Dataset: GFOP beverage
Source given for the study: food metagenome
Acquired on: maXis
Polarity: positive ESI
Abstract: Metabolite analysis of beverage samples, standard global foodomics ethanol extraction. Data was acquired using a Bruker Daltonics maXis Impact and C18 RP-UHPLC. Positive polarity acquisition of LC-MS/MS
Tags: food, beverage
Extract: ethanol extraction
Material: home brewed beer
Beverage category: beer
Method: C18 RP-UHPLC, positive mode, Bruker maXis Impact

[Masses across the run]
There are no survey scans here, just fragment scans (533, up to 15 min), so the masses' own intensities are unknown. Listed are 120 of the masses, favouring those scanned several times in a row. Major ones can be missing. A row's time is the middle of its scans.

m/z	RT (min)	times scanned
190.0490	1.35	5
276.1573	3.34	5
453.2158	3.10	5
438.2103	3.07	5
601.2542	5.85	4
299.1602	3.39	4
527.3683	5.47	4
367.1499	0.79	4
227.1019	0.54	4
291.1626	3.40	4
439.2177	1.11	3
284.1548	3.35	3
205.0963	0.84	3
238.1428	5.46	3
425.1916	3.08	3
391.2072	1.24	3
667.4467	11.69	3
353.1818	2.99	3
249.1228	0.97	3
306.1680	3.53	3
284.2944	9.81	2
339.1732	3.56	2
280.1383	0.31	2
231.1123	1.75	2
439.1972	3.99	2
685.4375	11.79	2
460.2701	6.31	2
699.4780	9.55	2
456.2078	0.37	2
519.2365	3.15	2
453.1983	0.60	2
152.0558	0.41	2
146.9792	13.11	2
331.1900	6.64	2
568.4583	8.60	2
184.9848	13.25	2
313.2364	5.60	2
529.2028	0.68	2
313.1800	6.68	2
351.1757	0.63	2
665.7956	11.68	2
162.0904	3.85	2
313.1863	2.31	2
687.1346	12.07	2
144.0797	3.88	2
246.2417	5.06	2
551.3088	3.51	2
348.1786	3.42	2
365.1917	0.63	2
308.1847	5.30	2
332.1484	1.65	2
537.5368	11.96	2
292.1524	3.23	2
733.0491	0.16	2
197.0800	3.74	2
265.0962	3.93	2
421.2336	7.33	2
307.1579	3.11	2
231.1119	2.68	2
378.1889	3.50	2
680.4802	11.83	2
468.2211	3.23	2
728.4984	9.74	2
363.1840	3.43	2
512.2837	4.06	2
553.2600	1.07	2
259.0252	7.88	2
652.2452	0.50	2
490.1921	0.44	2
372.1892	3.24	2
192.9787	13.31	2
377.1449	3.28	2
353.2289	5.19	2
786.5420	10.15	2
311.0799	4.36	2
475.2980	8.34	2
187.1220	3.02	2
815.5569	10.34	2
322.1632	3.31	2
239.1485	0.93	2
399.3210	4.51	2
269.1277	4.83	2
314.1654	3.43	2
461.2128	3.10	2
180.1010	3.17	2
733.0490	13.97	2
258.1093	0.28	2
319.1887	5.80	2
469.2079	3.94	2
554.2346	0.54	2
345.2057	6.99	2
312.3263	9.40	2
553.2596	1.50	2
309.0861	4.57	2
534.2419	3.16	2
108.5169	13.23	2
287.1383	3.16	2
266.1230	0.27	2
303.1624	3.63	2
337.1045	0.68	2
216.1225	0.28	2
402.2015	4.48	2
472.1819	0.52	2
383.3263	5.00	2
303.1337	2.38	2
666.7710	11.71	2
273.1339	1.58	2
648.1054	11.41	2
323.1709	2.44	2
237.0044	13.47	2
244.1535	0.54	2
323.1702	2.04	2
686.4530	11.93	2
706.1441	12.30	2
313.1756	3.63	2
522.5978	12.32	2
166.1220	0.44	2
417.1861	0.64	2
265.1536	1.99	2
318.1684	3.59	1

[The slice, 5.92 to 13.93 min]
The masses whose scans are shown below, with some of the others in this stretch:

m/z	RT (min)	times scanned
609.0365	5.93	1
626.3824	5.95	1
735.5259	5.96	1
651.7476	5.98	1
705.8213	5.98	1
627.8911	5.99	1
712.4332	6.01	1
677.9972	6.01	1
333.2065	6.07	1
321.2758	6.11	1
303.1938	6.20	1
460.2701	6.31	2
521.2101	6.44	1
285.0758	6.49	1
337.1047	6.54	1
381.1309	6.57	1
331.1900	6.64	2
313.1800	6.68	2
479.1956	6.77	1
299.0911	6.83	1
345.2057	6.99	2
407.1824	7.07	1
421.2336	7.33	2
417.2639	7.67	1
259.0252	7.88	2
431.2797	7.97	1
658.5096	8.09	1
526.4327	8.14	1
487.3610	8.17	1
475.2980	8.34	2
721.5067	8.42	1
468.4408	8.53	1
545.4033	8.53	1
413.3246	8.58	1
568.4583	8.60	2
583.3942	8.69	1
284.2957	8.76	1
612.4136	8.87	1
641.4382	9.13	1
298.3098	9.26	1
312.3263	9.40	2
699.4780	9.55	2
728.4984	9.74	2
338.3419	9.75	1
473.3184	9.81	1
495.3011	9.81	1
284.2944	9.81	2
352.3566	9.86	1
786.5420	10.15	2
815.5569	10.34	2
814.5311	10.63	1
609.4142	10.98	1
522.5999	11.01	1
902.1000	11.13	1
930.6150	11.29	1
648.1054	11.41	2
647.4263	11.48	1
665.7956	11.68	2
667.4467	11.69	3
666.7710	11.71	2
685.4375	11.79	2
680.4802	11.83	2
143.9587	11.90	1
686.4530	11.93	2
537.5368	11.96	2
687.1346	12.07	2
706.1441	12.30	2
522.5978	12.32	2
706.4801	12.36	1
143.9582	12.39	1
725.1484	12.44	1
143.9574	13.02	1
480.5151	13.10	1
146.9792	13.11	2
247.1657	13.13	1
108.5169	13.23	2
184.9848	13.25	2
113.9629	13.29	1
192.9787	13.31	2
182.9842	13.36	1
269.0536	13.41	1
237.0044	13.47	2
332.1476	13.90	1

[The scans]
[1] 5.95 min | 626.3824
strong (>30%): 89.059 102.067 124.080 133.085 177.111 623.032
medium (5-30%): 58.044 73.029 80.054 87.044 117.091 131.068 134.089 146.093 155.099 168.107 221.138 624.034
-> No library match. No formula scored well. Fragments with one fitting formula: 117.091 C6H13O2+, 89.059 C4H9O2+, 87.044 C4H7O2+, 73.029 C3H5O2+. Often a marker: 89.059 (polyethylene glycol unit); isomers are possible.

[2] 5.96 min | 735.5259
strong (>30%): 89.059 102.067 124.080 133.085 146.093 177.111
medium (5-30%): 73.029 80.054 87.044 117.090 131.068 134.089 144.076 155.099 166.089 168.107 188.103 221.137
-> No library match. No formula scored well. Fragments with one fitting formula: 89.059 C4H9O2+, 87.044 C4H7O2+, 73.029 C3H5O2+. Often a marker: 89.059 (polyethylene glycol unit); isomers are possible.

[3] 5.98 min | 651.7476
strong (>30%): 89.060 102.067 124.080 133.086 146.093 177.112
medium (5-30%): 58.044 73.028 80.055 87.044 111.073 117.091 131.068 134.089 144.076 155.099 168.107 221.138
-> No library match. No formula scored well. Fragments with one fitting formula: 117.091 C6H13O2+, 89.060 C4H9O2+, 87.044 C4H7O2+, 73.028 C3H5O2+. Often a marker: 89.060 (polyethylene glycol unit); isomers are possible.

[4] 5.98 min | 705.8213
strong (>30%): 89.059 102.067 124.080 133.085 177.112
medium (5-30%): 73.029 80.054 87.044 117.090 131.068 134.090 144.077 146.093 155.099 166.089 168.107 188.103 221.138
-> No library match. No formula scored well. Fragments with one fitting formula: 89.059 C4H9O2+, 87.044 C4H7O2+, 73.029 C3H5O2+. Often a marker: 89.059 (polyethylene glycol unit); isomers are possible.

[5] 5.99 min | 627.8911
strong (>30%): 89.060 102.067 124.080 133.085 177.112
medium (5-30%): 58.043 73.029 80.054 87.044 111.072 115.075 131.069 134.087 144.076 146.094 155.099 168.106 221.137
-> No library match. No formula scored well. Fragments with one fitting formula: 89.060 C4H9O2+, 87.044 C4H7O2+, 73.029 C3H5O2+. Often a marker: 89.060 (polyethylene glycol unit); isomers are possible.

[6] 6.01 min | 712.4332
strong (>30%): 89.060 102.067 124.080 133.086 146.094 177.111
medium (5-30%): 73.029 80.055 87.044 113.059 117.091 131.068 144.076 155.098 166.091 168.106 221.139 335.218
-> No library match. No formula scored well. Fragments with one fitting formula: 89.060 C4H9O2+, 87.044 C4H7O2+, 73.029 C3H5O2+. Often a marker: 89.060 (polyethylene glycol unit); isomers are possible.

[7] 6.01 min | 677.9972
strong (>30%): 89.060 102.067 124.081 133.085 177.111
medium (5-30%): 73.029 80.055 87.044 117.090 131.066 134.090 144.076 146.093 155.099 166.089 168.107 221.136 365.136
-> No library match. No formula scored well. Fragments with one fitting formula: 89.060 C4H9O2+, 87.044 C4H7O2+, 73.029 C3H5O2+. Often a marker: 89.060 (polyethylene glycol unit); isomers are possible.

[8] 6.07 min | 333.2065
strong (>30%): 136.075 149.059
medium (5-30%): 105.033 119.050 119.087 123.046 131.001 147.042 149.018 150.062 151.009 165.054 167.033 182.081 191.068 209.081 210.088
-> Ion C20H29O4+, likely [M+H]+ of C20H28O4; structure open. Estimated probability 0.81.
Ranked candidates for C20H28O4 [M+H]+: Hulupone, CC(C)=CCC1(CC=C(C)C)C(=O)C(O)=C(C(=O)CC(C)C)C1=O 17% | none of these 83%
Assigned peaks: 209.081 C11H13O4+ | 191.068 C11H11O3+ | 167.033 C8H7O4+ | 165.054 C9H9O3+ | 149.059 C9H9O2+ | 147.042 C9H7O2+ | 105.033 C7H5O+

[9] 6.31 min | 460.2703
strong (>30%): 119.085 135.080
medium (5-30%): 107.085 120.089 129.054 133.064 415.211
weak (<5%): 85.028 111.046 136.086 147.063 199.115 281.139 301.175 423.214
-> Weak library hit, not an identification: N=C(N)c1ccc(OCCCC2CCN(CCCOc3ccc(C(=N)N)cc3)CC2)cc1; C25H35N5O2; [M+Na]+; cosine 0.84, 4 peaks. No formula scored well. Fragments with one fitting formula: 119.085 C9H11+, 107.085 C8H11+.

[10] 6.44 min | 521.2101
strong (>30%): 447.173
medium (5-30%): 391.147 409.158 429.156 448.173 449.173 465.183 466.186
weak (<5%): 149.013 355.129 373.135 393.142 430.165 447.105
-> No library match. Ranked ion formulas (unconfirmed): C23H34N2NaO10+ 0.16.

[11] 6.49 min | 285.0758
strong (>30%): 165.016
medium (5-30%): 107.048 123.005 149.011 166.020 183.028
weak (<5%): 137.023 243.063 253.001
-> Ion formula C16H13O5+; adduct and structure open. Estimated probability 0.99.
Assigned peaks: 243.063 C14H11O4+ loss of C2H2O | 183.028 C8H7O5+ | 165.016 C8H5O4+ | 137.023 C7H5O3+ | 107.048 C7H7O+

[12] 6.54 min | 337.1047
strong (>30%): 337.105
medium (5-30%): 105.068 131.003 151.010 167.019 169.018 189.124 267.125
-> Ion formula C18H18NaO5+; adduct and structure open. This ion alone may not settle the call.

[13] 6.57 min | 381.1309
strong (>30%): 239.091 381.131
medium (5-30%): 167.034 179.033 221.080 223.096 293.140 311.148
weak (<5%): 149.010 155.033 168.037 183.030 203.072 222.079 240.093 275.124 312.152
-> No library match. Ranked ion formulas (unconfirmed): C16H22N4O5P+ 0.32; C14H25N2O8S+ 0.08.

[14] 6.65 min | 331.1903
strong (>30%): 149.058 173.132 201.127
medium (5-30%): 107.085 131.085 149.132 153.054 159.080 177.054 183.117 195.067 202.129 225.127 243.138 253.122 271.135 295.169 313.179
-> Ion C20H27O4+, likely [M+H]+ of C20H26O4; structure open. Estimated probability 0.74.
Assigned peaks: 313.179 C20H25O3+ loss of H2O | 295.169 C20H23O2+ loss of 2 H2O | 253.122 C17H17O2+ | 243.138 C16H19O2+ loss of C4H8O2 | 225.127 C16H17O+ | 201.127 C14H17O+ | 183.117 C14H15+ | 177.054 C10H9O3+ | 173.132 C13H17+ | 159.080 C11H11O+ | 153.054 C8H9O3+ | 149.132 C11H17+ | 149.058 C9H9O2+ | 131.085 C10H11+ | 107.085 C8H11+

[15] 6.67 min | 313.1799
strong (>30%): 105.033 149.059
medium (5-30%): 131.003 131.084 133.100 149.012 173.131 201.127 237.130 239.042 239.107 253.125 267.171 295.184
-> Comes out with scan 14, and together they fit one molecule, C20H26O4, as [M+H]+ there and [M+H-H2O]+ here. The ion is then C20H25O3+.
Assigned peaks: 267.171 C19H23O+ loss of CH2O2 | 239.107 C16H15O2+ loss of C4H10O | 201.127 C14H17O+ | 173.131 C13H17+ | 149.059 C9H9O2+ | 133.100 C10H13+ | 131.084 C10H11+ | 105.033 C7H5O+

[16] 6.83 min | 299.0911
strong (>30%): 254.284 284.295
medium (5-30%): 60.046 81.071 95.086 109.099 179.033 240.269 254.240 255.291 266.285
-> Best ion formula, uncertain: C17H15O5+. This spectrum alone may not be enough to confirm it. Much of the strong signal is not assigned to this ion.

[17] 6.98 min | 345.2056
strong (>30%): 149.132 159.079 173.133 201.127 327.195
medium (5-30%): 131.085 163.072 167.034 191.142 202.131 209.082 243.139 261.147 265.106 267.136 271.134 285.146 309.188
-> Ion C21H29O4+, likely [M+H]+ of C21H28O4; structure open. Estimated probability 0.79.
Assigned peaks: 327.195 C21H27O3+ loss of H2O | 285.146 C18H21O3+ loss of C3H8O | 267.136 C18H19O2+ | 261.147 C16H21O3+ loss of C5H8O | 201.127 C14H17O+ | 191.142 C13H19O+ | 173.133 C13H17+ | 167.034 C8H7O4+ | 159.079 C11H11O+ | 149.132 C11H17+ | 131.085 C10H11+

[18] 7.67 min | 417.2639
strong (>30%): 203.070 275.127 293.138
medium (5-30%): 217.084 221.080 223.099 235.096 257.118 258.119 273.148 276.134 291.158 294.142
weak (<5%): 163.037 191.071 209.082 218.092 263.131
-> Tentatively Colupox a, CC(C)=CCC1(CC=C(C)C)C(=O)C(C(=O)C(C)C)=C2OC(C(C)(C)O)CC2=C1O (C25H36O5, [M+H]+). Estimated probability 0.54.
Ranked candidates for C25H36O5 [M+H]+: Colupox a, CC(C)=CCC1(CC=C(C)C)C(=O)C(C(=O)C(C)C)=C2OC(C(C)(C)O)CC2=C1O 54% | CC(C)=CCC1=C2OC(C(C)(C)O)CC2(CC=C(C)C)C(=O)C(C(=O)C(C)C)=C1O 7% | Colupox b, CC(C)=CCC12CC(C(C)C)OC1=C(CC1OC1(C)C)C(O)=C(C(=O)C(C)C)C2=O 3% | none of these 36%
Assigned peaks: 293.138 C16H21O5+ | 291.158 C17H23O4+ | 275.127 C16H19O4+ | 273.148 C17H21O3+ | 235.096 C13H15O4+ | 221.080 C12H13O4+ | 217.084 C13H13O3+ | 203.070 C12H11O3+ | 163.037 C9H7O3+

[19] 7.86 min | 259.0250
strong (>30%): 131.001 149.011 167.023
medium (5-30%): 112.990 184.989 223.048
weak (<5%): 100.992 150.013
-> Likely metal adduct ion. Estimated probability 0.82.

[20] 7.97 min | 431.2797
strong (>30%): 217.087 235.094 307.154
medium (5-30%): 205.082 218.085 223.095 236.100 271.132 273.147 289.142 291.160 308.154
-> Ion C26H39O5+, likely [M+H]+ of C26H38O5; structure open. Estimated probability 0.95.
Ranked candidates for C26H38O5 [M+H]+: Lupulone C, CC(C)=CCC1(CC=C(C)C)C(=O)C(C(=O)CC(C)C)=C2OC(C(C)(C)O)CC2=C1O 31% | CCC(C)C(=O)C1=C(O)C(CC=C(C)C)=C2OC(C(C)(C)O)CC2(CC=C(C)C)C1=O (in silico) 7% | CCC(C)C(=O)C1=C2OC(C(C)(C)O)CC2=C(O)C(CC=C(C)C)(CC=C(C)C)C1=O 5% | none of these 57%
Assigned peaks: 307.154 C17H23O5+ | 289.142 C17H21O4+ | 273.147 C17H21O3+ | 271.132 C17H19O3+ | 235.094 C13H15O4+ | 223.095 C12H15O4+

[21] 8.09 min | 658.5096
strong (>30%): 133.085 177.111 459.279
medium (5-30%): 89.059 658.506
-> Best ion formula, uncertain: C33H72NO11+. Estimated probability 0.78.
Ranked candidates for C33H68O11 [M+NH4]+: C13-Alcohol-10-ethoxylate, CCCCCCCCCCCCCOCCOCCOCCOCCOCCOCCOCCOCCOCCOCCO 19% | CCCCCCCCCCCC(C)OCCOCCOCCOCCOCCOCCOCCOCCOCCOCCO 6% | none of these 75%
Assigned peaks: 658.506 C33H72NO11+ (precursor) | 459.279 C20H43O11+ | 177.111 C8H17O4+ | 133.085 C6H13O3+ | 89.059 C4H9O2+

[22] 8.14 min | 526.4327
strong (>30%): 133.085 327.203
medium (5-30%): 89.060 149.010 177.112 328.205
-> Ion C27H60NO8+, likely [M+NH4]+ of C27H56O8; structure open. Estimated probability 0.97.
Ranked candidates for C27H56O8 [M+NH4]+: CCCCCCCCCCCCCOCCOCCOCCOCCOCCOCCOCCO 19% | CCCCCCCCCCCC(C)OCCOCCOCCOCCOCCOCCOCCO (in silico) 10% | none of these 71%

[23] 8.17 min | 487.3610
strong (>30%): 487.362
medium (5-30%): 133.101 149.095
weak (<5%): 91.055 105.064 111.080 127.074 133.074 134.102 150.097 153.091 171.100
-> Best ion formula, uncertain: C25H52NaO7+. This ion alone may not settle the call. Estimated probability 0.74.
Assigned peaks: 487.362 C25H52NaO7+ (precursor) | 171.100 C9H15O3+ | 149.095 C10H13O+ | 133.101 C10H13+ | 127.074 C7H11O2+ | 111.080 C7H11O+ | 91.055 C7H7+

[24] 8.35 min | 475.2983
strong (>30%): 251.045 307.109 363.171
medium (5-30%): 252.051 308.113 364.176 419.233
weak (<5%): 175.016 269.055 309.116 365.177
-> Ion C28H44O4P+, likely [M+H]+ of C28H43O4P; structure open. Estimated probability 0.90.
Assigned peaks: 419.233 C24H36O4P+ loss of C4H8 | 363.171 C20H28O4P+ | 307.109 C16H20O4P+ | 251.045 C12H12O4P+

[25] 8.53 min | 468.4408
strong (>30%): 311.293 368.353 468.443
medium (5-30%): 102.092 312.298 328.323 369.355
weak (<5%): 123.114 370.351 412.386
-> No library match. Ranked ion formulas (unconfirmed): C29H58NO3+ 0.69. Top candidate: [M+H]+ of C29H57NO3. Assuming C29H58NO3+: fragment formulas: 368.353 C23H46NO2+, 311.293 C20H39O2+, 102.092 C5H12NO+.

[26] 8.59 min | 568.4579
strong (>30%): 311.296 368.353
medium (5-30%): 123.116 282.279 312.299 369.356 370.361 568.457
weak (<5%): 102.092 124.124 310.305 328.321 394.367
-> Ion C33H62NO6+, likely [M+H]+ of C33H61NO6; structure open. Estimated probability 0.88.
Ranked candidates for C33H61NO6 [M+H]+: CCCCCCCCCCCCCCCCCC(=O)OCCN1C(C)(C)CC(OC(=O)CCC(=O)O)CC1(C)C (in silico) 22% | none of these 78%
Assigned peaks: 568.457 C33H62NO6+ (precursor) | 368.353 C23H46NO2+ | 328.321 C20H42NO2+ | 282.279 C18H36NO+ | 123.116 C9H15+

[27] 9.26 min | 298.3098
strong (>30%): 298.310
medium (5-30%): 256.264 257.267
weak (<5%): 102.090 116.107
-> Ion formula C19H40NO+; adduct and structure open. This scan alone may not settle the call.

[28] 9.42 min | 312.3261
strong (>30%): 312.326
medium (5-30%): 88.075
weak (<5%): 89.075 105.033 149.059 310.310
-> Ion C20H42NO+, likely [M+H]+ of C20H41NO; structure open. Estimated probability 0.92.
Ranked candidates for C20H41NO [M+H]+: N-hexadecylbutanamide, CCCCCCCCCCCCCCCCNC(=O)CCC 6% | 4-hexadecylmorpholine, CCCCCCCCCCCCCCCCN1CCOCC1 4% | N-hexadecyl-2-methylpropanamide, CCCCCCCCCCCCCCCCNC(=O)C(C)C 4% | none of these 86%
Assigned peaks: 312.326 C20H42NO+ (precursor) | 88.075 C4H10NO+

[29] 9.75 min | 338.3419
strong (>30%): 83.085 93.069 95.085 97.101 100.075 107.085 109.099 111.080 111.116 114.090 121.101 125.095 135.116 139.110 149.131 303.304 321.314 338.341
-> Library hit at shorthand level: FA 22:1 amide | C22H43NO | [M+H]+. Class: fatty acid amide.
Assigned peaks: 338.341 C22H44NO+ (precursor) | 321.314 C22H41O+ loss of NH3 | 303.304 C22H39+ loss of H2O + NH3 | 149.131 C11H17+ | 139.110 C9H15O+ | 135.116 C10H15+ | 125.095 C8H13O+ | 121.101 C9H13+ | 114.090 C6H12NO+ | 111.116 C8H15+ | 111.080 C7H11O+ | 109.099 C8H13+ | 107.085 C8H11+ | 100.075 C5H10NO+ | 97.101 C7H13+ | 95.085 C7H11+ | 93.069 C7H9+ | 83.085 C6H11+

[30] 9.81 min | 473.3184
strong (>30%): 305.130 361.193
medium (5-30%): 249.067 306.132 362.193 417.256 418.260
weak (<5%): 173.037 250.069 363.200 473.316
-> Ion C29H46O3P+, likely [M+H]+ of C29H45O3P; structure open. Estimated probability 0.94. Class: Benzene and substituted derivatives.
Ranked candidates for C29H45O3P [M+H]+: CC(C)(C)c1ccc(OP(C)(=O)Oc2ccc(C(C)(C)C)cc2C(C)(C)C)c(C(C)(C)C)c1 25% | bis(2,4-ditert-butylphenyl) methyl phosphite, COP(Oc1ccc(C(C)(C)C)cc1C(C)(C)C)Oc1ccc(C(C)(C)C)cc1C(C)(C)C 14% | Cc1cc(C(C)(C)C)c(OP(O)Oc2ccc(C(C)(C)C)cc2C(C)(C)C)c(C(C)(C)C)c1 11% | none of these 50%
Assigned peaks: 473.316 C29H46O3P+ (precursor) | 417.256 C25H38O3P+ loss of C4H8 | 361.193 C21H30O3P+ | 305.130 C17H22O3P+

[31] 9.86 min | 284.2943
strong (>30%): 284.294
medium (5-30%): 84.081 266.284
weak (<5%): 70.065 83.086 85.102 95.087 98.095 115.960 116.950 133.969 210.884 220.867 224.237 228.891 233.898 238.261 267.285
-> Ion C18H38NO+, likely [M+H]+ of C18H37NO; structure open. Estimated probability 0.95.
Assigned peaks: 284.294 C18H38NO+ (precursor) | 266.284 C18H36N+ loss of H2O | 224.237 C15H30N+ loss of C3H8O | 98.095 C6H12N+ | 84.081 C5H10N+ | 83.086 C6H11+ | 70.065 C4H8N+

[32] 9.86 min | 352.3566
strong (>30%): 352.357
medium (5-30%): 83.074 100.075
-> Ion formula C23H46NO+; adduct and structure open. This scan alone may not settle the call. Estimated probability 0.95.
Assigned peaks: 352.357 C23H46NO+ (precursor) | 100.075 C5H10NO+

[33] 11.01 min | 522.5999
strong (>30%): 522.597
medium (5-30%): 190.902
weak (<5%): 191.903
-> Best ion formula, uncertain: C36H76N+. This scan alone may not settle the call.

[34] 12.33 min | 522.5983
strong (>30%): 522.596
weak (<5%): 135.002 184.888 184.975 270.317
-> Best ion formula, uncertain: C36H76N+. This scan alone may not settle the call.

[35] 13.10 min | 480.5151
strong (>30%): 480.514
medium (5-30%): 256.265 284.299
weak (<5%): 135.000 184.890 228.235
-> Best ion formula, uncertain: C32H66NO+. This scan alone may not settle the call.

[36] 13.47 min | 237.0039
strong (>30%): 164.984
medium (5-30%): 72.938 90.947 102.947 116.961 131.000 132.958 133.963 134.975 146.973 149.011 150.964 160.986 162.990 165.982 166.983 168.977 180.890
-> Likely inorganic or metal-containing ion. Estimated probability 0.80.

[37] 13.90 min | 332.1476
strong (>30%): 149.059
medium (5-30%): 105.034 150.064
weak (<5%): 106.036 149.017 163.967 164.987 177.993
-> Likely Diethylene glycol dibenzoate, O=C(OCCOCCOC(=O)c1ccccc1)c1ccccc1 or a close isomer (C18H18O5, [M+NH4]+). Estimated probability 0.89. Class: Benzene and substituted derivatives.
Ranked candidates for C18H18O5 [M+NH4]+: Diethylene glycol dibenzoate, O=C(OCCOCCOC(=O)c1ccccc1)c1ccccc1 49% | none of these 51%
Assigned peaks: 149.059 C9H9O2+ | 105.034 C7H5O+

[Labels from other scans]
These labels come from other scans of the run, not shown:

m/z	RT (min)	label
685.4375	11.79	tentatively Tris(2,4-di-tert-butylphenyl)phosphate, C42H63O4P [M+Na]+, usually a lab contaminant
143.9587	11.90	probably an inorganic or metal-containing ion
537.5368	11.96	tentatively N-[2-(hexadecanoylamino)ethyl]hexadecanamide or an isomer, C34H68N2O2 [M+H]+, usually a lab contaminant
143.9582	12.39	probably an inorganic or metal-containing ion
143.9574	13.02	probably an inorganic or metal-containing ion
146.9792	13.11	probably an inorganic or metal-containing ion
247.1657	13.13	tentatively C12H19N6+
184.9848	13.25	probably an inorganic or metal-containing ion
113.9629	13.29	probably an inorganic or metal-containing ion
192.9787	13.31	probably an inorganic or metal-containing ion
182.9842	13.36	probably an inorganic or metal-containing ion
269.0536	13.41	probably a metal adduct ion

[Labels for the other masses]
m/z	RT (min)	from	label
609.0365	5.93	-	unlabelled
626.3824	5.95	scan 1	unlabelled
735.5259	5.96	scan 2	unlabelled
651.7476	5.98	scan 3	unlabelled
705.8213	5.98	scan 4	unlabelled
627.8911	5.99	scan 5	unlabelled
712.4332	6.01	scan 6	unlabelled
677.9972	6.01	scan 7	unlabelled
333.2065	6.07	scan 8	probably C20H28O4 [M+H]+
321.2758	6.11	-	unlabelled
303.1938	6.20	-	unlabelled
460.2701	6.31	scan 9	unlabelled
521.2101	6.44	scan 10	unlabelled
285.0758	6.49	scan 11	C16H13O5+
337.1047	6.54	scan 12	probably C18H18NaO5+
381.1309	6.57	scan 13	unlabelled
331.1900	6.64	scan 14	probably C20H26O4 [M+H]+
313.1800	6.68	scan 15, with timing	probably [M+H-H2O]+ of the molecule that gives 331.1900 (C20H26O4)
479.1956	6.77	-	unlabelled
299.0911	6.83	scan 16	tentatively C17H15O5+ (the spectrum may be mixed)
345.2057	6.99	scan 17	probably C21H28O4 [M+H]+
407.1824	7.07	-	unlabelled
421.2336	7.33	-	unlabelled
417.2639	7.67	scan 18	tentatively Colupox a, C25H36O5 [M+H]+
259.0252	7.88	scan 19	probably a metal adduct ion
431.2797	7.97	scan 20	probably C26H38O5 [M+H]+
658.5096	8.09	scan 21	tentatively C33H72NO11+
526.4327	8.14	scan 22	probably C27H56O8 [M+NH4]+
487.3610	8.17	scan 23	tentatively C25H52NaO7+
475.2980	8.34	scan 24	probably C28H43O4P [M+H]+
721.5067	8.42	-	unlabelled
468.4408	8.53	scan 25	unlabelled
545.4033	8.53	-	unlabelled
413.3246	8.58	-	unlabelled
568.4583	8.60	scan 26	probably C33H61NO6 [M+H]+
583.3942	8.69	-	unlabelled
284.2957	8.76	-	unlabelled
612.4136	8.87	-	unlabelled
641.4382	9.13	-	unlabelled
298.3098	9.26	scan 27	probably C19H40NO+
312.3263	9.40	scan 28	probably C20H41NO [M+H]+
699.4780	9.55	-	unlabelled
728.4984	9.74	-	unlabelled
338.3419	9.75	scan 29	putatively FA 22:1 amide, C22H43NO [M+H]+, usually a lab contaminant
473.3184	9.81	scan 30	probably C29H45O3P [M+H]+
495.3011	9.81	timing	probably [M+Na]+ of the molecule that gives 473.3184 (C29H45O3P)
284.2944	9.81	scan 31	probably C18H37NO [M+H]+
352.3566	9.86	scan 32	probably C23H46NO+
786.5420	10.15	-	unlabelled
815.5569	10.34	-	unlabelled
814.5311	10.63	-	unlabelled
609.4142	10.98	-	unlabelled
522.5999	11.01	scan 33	tentatively C36H76N+
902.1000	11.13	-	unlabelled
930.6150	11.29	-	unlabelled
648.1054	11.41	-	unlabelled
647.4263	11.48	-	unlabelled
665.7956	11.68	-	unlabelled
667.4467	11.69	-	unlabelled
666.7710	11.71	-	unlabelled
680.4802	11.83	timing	probably [M+NH4]+ of the molecule that gives 685.4375 (tentatively Tris(2,4-di-tert-butylphenyl)phosphate), usually a lab contaminant
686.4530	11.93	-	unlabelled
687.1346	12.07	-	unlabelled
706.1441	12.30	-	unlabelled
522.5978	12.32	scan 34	tentatively C36H76N+
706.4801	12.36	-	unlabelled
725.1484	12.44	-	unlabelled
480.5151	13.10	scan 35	tentatively C32H66NO+
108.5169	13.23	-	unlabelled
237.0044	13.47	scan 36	probably an inorganic or metal-containing ion
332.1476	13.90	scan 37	likely Diethylene glycol dibenzoate or an isomer, C18H18O5 [M+NH4]+, usually a lab contaminant

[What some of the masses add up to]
- At 6.64 min, 2 masses probably come from one molecule, C20H26O4: 331.1900 [M+H]+ and 313.1800 [M+H-H2O]+.
- At 9.81 min, 2 masses probably come from one molecule, C29H45O3P: 473.3184 [M+H]+ and 495.3011 [M+Na]+.
- At 11.79 min, 2 masses probably come from one molecule, tentatively Tris(2,4-di-tert-butylphenyl)phosphate (C42H63O4P), usually a lab contaminant: 685.4375 [M+Na]+ and 680.4802 [M+NH4]+.